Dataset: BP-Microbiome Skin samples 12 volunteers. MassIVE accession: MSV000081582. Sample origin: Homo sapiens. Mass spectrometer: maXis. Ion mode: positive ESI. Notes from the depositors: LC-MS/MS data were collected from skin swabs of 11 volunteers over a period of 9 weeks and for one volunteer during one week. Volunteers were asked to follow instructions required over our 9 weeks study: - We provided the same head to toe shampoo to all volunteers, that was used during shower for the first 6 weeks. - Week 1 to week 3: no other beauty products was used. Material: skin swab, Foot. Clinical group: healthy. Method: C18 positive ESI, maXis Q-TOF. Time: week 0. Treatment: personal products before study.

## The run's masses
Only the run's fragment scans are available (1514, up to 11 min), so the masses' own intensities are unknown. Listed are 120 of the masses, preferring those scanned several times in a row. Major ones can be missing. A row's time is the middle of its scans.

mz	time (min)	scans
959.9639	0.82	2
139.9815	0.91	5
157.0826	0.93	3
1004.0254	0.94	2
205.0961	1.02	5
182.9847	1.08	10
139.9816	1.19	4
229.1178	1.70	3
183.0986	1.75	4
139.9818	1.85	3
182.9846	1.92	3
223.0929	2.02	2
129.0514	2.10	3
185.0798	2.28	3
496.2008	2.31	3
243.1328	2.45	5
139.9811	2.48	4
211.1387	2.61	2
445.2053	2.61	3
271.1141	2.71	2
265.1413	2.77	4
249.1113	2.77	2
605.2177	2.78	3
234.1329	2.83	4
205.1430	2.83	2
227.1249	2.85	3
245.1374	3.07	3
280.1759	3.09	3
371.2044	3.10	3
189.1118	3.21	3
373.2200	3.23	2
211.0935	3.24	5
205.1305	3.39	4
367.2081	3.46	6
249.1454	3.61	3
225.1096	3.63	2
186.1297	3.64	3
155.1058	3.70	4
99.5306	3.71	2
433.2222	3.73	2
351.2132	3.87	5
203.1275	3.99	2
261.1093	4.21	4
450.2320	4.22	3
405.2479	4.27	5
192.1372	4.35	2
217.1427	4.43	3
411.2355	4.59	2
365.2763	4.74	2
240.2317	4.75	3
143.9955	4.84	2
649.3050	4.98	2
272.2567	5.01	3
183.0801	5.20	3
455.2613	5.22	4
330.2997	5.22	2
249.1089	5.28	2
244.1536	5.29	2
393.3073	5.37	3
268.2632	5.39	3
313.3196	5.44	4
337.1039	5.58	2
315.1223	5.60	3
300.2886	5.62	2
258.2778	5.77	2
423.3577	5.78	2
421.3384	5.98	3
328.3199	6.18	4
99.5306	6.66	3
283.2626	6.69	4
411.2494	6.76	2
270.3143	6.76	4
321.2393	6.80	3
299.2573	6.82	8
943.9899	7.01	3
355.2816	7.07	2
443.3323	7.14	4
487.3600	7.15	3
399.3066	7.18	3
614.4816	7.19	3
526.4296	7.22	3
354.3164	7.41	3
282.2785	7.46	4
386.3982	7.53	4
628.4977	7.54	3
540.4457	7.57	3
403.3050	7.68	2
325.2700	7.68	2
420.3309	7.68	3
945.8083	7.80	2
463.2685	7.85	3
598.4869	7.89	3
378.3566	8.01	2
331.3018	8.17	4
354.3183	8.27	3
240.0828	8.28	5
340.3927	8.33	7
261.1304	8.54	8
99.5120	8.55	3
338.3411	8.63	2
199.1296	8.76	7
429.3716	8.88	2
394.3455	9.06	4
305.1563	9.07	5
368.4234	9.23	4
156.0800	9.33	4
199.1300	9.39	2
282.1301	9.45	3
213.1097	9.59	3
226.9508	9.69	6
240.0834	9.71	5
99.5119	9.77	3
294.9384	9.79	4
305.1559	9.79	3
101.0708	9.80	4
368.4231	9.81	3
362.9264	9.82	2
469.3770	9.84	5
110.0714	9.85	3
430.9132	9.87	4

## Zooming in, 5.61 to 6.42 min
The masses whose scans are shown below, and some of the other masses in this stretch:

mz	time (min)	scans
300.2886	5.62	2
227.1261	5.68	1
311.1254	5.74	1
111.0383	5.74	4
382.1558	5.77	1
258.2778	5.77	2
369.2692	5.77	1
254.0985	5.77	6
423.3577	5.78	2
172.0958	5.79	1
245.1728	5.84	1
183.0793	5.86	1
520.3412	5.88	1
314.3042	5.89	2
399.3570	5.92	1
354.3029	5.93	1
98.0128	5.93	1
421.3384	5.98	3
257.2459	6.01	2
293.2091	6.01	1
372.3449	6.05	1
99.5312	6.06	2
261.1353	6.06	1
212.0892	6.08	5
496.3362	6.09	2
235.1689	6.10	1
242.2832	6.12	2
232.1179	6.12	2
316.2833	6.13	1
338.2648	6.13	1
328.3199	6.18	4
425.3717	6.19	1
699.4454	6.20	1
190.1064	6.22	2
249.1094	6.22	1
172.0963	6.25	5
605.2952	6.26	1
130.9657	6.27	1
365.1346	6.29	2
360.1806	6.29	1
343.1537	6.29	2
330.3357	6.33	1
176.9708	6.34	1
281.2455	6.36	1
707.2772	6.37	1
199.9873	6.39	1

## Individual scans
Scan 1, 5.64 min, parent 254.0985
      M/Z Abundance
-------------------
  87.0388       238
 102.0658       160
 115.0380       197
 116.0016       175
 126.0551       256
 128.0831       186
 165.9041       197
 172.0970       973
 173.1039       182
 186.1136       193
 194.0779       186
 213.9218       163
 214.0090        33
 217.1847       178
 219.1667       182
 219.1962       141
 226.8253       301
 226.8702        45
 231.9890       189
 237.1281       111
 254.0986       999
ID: Likely formula C10H17NO5 ([M+Na]+, ion C10H17NNaO5+). Confidence 0.88. Likely class: Carboxylic acids and derivatives. This ion alone may not settle the call.
Peaks:
- 115.0380: C5H7O3+
- 126.0551: C6H8NO2+
- 172.0970: C8H14NO3+ loss of C2H3NaO2
- 186.1136: C9H16NO3+ loss of CHNaO2
- 194.0779: C8H13NNaO3+ loss of C2H4O2
- 254.0986: C10H17NNaO5+ (precursor)

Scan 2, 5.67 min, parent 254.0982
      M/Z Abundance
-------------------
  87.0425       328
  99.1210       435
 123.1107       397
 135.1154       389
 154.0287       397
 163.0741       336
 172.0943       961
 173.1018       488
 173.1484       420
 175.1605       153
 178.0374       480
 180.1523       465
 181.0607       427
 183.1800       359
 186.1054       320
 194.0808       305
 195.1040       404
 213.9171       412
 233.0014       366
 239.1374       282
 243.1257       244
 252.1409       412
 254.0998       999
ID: Ion formula C10H17NNaO5+; adduct and structure open. This ion alone may not settle the call. Some main peaks are unassigned, so the spectrum may be mixed.

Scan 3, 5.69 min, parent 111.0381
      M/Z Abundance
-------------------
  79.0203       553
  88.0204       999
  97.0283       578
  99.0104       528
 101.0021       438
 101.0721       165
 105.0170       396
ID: Unassigned.

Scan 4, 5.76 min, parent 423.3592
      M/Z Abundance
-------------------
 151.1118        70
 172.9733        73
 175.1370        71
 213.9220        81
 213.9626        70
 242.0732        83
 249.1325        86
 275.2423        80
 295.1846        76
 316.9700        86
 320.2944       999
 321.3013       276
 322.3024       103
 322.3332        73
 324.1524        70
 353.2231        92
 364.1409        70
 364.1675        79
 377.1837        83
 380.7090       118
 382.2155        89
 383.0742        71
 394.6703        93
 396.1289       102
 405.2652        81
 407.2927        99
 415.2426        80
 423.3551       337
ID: Ion formula probably C25H47N2O3+. Confidence 0.64.
Peaks:
- 151.1118: C10H15O+
- 320.2944: C21H38NO+
- 423.3551: C25H47N2O3+ (precursor)
Structure candidates, most likely first:
- CCCCCCC(O)CC=CCCCCCCCC(=O)NCCC[N+](C)(C)CC(=O)[O-] as [M+H-H2O]+ (38%)
- CCCCCC=CCC=CCCCCCCCC(=O)NCCC[N+](C)(C)CC(=O)[O-] as [M+H]+ (5%)
- none of these (57%)

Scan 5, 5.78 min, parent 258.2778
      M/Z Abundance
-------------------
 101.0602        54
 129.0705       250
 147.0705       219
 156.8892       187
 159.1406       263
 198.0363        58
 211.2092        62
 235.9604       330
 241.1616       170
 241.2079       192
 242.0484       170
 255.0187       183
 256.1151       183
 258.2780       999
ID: Ion formula probably C16H36NO+. A better scan would help confirm this. Some main peaks are unassigned, so the spectrum may be mixed.

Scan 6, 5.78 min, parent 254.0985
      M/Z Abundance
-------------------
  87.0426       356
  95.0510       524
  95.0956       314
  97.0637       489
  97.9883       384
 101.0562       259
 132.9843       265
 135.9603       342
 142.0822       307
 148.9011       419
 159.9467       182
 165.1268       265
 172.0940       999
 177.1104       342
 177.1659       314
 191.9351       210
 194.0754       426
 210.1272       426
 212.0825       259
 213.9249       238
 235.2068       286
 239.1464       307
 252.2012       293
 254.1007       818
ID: Ion formula probably C10H17NNaO5+. This ion alone may not settle the call.

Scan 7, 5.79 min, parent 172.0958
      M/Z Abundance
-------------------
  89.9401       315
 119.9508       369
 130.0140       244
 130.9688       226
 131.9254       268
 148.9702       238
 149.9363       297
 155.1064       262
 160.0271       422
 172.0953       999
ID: Ion formula probably C8H14NO3+. A better scan would help confirm this. Some main peaks are unassigned, so the spectrum may be mixed.

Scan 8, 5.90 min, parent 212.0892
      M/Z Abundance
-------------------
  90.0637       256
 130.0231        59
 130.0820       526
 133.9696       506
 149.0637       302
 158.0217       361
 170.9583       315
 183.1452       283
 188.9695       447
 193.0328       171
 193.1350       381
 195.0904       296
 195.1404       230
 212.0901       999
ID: Ion formula probably C8H15NNaO4+. This ion alone may not settle the call. Some main peaks are unassigned, so the spectrum may be mixed.

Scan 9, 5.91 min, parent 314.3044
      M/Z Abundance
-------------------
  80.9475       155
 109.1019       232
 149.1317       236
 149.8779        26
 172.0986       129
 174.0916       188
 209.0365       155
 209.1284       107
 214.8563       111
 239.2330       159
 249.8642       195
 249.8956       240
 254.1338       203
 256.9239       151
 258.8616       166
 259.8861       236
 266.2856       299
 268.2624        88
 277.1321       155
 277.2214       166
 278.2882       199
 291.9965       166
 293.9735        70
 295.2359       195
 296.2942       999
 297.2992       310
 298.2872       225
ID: Likely formula C19H39NO2 ([M+H]+, ion C19H40NO2+). Some main peaks are unassigned, so the spectrum may be mixed.

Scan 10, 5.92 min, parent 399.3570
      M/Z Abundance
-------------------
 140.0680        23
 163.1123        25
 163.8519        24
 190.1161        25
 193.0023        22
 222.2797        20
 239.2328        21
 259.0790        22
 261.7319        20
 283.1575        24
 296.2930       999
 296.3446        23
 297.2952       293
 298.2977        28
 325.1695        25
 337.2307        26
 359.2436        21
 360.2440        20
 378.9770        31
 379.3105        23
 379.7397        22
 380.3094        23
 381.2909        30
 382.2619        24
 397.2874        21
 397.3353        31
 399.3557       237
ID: [M+H]+ of C23H46N2O3; probably pendecamaine, CCCCCCCCCCCCCCCC(=O)NCCC[N+](C)(C)CC(=O)[O-] or a near isomer. A better scan would help confirm this. Confidence 0.75.
Peaks:
- 296.2930: C19H38NO+
- 399.3557: C23H47N2O3+ (precursor)

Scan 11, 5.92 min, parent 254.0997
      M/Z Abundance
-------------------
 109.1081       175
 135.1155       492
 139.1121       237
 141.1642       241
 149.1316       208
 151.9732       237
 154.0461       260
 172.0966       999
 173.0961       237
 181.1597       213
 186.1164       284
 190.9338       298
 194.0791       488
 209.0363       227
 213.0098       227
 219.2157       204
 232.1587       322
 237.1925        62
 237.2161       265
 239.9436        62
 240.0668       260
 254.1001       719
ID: Precursor loses C2H4O2 to 194.0791.

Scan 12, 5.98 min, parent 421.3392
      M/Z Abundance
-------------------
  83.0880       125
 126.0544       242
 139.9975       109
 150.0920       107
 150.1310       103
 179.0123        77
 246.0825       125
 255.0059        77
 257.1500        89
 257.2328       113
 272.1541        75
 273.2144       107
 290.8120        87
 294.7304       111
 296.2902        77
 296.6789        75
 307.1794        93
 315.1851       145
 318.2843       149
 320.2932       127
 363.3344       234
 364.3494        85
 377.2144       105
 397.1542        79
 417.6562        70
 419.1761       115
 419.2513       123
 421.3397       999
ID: Elutes with scan 10, and together they fit one molecule, C23H46N2O3, as [M+H]+ there and [M+Na]+ here. The ion is then C23H46N2NaO3+.

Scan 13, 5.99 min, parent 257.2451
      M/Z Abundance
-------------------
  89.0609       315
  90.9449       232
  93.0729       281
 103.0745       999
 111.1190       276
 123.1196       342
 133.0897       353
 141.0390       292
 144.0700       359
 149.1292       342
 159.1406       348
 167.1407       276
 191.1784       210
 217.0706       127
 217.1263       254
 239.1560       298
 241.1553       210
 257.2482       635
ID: Ion formula probably C16H33O2+. A better scan would help confirm this.

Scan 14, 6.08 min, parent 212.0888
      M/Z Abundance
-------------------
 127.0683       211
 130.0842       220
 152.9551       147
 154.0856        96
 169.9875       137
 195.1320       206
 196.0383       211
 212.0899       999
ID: Ion formula probably C8H15NNaO4+. This ion alone may not settle the call.

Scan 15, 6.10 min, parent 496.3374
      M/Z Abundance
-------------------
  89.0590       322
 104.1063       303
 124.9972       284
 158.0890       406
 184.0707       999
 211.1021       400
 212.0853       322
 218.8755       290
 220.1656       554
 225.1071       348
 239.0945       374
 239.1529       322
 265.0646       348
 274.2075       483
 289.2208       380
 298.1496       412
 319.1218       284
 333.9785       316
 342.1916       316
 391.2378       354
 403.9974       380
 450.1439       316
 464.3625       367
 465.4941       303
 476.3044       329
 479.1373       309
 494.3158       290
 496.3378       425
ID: Ion formula C24H51NO7P+; adduct and structure open. A better scan would help confirm this. Some main peaks are unassigned, so the spectrum may be mixed.

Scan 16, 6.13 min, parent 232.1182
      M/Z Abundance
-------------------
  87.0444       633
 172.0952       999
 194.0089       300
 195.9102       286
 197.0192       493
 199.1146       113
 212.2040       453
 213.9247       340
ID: Ion formula probably C10H18NO5+.

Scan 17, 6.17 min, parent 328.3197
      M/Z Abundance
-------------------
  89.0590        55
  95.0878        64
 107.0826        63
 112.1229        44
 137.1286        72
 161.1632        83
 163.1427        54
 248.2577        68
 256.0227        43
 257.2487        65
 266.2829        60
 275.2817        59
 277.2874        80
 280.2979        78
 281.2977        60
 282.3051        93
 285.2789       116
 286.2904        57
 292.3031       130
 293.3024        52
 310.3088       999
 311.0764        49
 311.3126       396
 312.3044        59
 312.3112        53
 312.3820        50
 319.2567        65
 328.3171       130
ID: Likely formula C20H41NO2 ([M+H]+, ion C20H42NO2+). Confidence 0.81.
Peaks:
- 257.2487: C16H33O2+ loss of C4H9N
- 266.2829: C18H36N+ loss of C2H6O2
- 280.2979: C19H38N+ loss of CH4O2
- 285.2789: C18H37O2+ loss of C2H5N
- 310.3088: C20H40NO+ loss of H2O
- 328.3171: C20H42NO2+ (precursor)

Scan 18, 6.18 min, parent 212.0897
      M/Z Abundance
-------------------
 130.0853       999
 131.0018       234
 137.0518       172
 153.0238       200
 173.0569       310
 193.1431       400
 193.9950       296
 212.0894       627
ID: Ion formula probably C8H15NNaO4+. This ion alone may not settle the call.

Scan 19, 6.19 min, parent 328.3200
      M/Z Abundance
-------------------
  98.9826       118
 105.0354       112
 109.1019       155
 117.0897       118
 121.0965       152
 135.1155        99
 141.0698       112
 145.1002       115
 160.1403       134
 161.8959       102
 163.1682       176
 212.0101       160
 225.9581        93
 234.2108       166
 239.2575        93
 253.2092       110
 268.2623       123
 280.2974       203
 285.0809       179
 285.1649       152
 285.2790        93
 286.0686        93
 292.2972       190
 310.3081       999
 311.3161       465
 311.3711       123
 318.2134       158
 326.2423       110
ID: Ion formula probably C20H42NO2+. Confidence 0.88.
Peaks:
- 109.1019: C8H13+
- 117.0897: C6H13O2+
- 135.1155: C10H15+
- 268.2623: C17H34NO+ loss of C3H8O
- 280.2974: C19H38N+ loss of CH4O2
- 285.2790: C18H37O2+ loss of C2H5N
- 292.2972: C20H38N+ loss of 2 H2O
- 310.3081: C20H40NO+ loss of H2O

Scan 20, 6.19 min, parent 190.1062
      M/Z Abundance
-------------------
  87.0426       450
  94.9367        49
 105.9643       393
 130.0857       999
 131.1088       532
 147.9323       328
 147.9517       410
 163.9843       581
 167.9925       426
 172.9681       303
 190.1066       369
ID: Ion formula probably C8H16NO4+. A better scan would help confirm this. Some main peaks are unassigned, so the spectrum may be mixed.

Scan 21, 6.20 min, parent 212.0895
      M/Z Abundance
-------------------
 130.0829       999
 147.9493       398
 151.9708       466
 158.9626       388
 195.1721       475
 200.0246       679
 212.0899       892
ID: Ion formula probably C8H15NNaO4+. This ion alone may not settle the call.

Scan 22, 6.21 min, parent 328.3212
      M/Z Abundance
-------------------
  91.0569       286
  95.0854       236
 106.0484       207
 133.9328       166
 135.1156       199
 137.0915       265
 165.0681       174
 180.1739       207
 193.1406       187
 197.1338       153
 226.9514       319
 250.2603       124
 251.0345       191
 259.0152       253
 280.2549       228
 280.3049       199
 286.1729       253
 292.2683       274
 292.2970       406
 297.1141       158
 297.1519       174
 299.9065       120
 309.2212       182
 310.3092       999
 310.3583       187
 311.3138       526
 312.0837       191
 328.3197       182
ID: Ion formula C20H42NO2+; adduct and structure open. Some main peaks are unassigned, so the spectrum may be mixed.

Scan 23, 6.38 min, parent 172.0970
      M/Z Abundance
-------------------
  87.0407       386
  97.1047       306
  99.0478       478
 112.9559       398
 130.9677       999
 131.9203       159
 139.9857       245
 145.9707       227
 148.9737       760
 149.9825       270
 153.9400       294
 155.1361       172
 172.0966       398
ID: Ion formula probably C8H14NO3+. This ion alone may not settle the call. Some main peaks are unassigned, so the spectrum may be mixed.

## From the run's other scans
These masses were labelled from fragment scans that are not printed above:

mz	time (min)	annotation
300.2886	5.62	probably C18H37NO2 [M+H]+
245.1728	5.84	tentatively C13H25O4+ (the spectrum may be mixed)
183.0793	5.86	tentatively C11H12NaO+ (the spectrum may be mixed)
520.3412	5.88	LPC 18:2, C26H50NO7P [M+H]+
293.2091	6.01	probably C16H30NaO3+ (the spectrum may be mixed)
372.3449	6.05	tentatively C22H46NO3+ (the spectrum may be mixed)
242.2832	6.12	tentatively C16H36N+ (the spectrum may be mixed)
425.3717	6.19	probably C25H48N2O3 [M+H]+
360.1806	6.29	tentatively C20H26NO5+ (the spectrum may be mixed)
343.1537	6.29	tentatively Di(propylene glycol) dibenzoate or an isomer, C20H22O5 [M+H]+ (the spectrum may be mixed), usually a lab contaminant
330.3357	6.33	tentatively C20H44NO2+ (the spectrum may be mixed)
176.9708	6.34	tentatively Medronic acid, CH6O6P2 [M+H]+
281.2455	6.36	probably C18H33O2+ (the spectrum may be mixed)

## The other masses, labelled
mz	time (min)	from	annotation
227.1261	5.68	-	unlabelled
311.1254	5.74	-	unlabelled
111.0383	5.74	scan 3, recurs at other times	unlabelled (perhaps background, or a peak's tail)
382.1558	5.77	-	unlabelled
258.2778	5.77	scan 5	tentatively C16H36NO+ (the spectrum may be mixed)
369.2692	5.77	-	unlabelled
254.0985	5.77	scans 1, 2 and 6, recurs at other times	probably C10H17NO5 [M+Na]+ (perhaps background, or a peak's tail)
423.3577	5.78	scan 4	tentatively C25H47N2O3+
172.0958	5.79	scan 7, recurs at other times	tentatively C8H14NO3+ (the spectrum may be mixed) (perhaps background, or a peak's tail)
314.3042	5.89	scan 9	probably C19H39NO2 [M+H]+ (the spectrum may be mixed)
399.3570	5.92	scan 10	likely pendecamaine or an isomer, C23H46N2O3 [M+H]+, usually a lab contaminant
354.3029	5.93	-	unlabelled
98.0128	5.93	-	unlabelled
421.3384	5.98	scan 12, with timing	probably [M+Na]+ of the molecule that gives 399.3570 (likely pendecamaine or an isomer), usually a lab contaminant
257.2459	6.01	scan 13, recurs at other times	tentatively C16H33O2+ (perhaps background, or a peak's tail)
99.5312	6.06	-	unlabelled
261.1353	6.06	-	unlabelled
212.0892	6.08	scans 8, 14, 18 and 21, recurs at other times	tentatively C8H15NNaO4+ (the spectrum may be mixed) (perhaps background, or a peak's tail)
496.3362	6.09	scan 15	probably C24H51NO7P+ (the spectrum may be mixed)
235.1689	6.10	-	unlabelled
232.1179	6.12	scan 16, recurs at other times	tentatively C10H18NO5+ (perhaps background, or a peak's tail)
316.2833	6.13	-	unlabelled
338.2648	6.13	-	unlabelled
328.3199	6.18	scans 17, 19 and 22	probably C20H41NO2 [M+H]+
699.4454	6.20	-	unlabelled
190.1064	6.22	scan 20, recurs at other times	tentatively C8H16NO4+ (the spectrum may be mixed) (perhaps background, or a peak's tail)
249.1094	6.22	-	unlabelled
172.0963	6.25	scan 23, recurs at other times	tentatively C8H14NO3+ (the spectrum may be mixed) (perhaps background, or a peak's tail)
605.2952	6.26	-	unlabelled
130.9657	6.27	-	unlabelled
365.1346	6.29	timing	probably [M+Na]+ of the molecule that gives 343.1537 (tentatively Di(propylene glycol) dibenzoate or an isomer), usually a lab contaminant
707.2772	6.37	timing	probably [2M+Na]+ of the molecule that gives 343.1537 (tentatively Di(propylene glycol) dibenzoate or an isomer), usually a lab contaminant
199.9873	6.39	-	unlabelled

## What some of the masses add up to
- At 5.92 min, 2 masses probably come from one molecule, likely pendecamaine or an isomer (C23H46N2O3), usually a lab contaminant: 399.3570 [M+H]+ and 421.3384 [M+Na]+.
- At 6.29 min, 3 masses probably come from one molecule, tentatively Di(propylene glycol) dibenzoate or an isomer (C20H22O5), usually a lab contaminant: 343.1537 [M+H]+, 365.1346 [M+Na]+ and 707.2772 [2M+Na]+.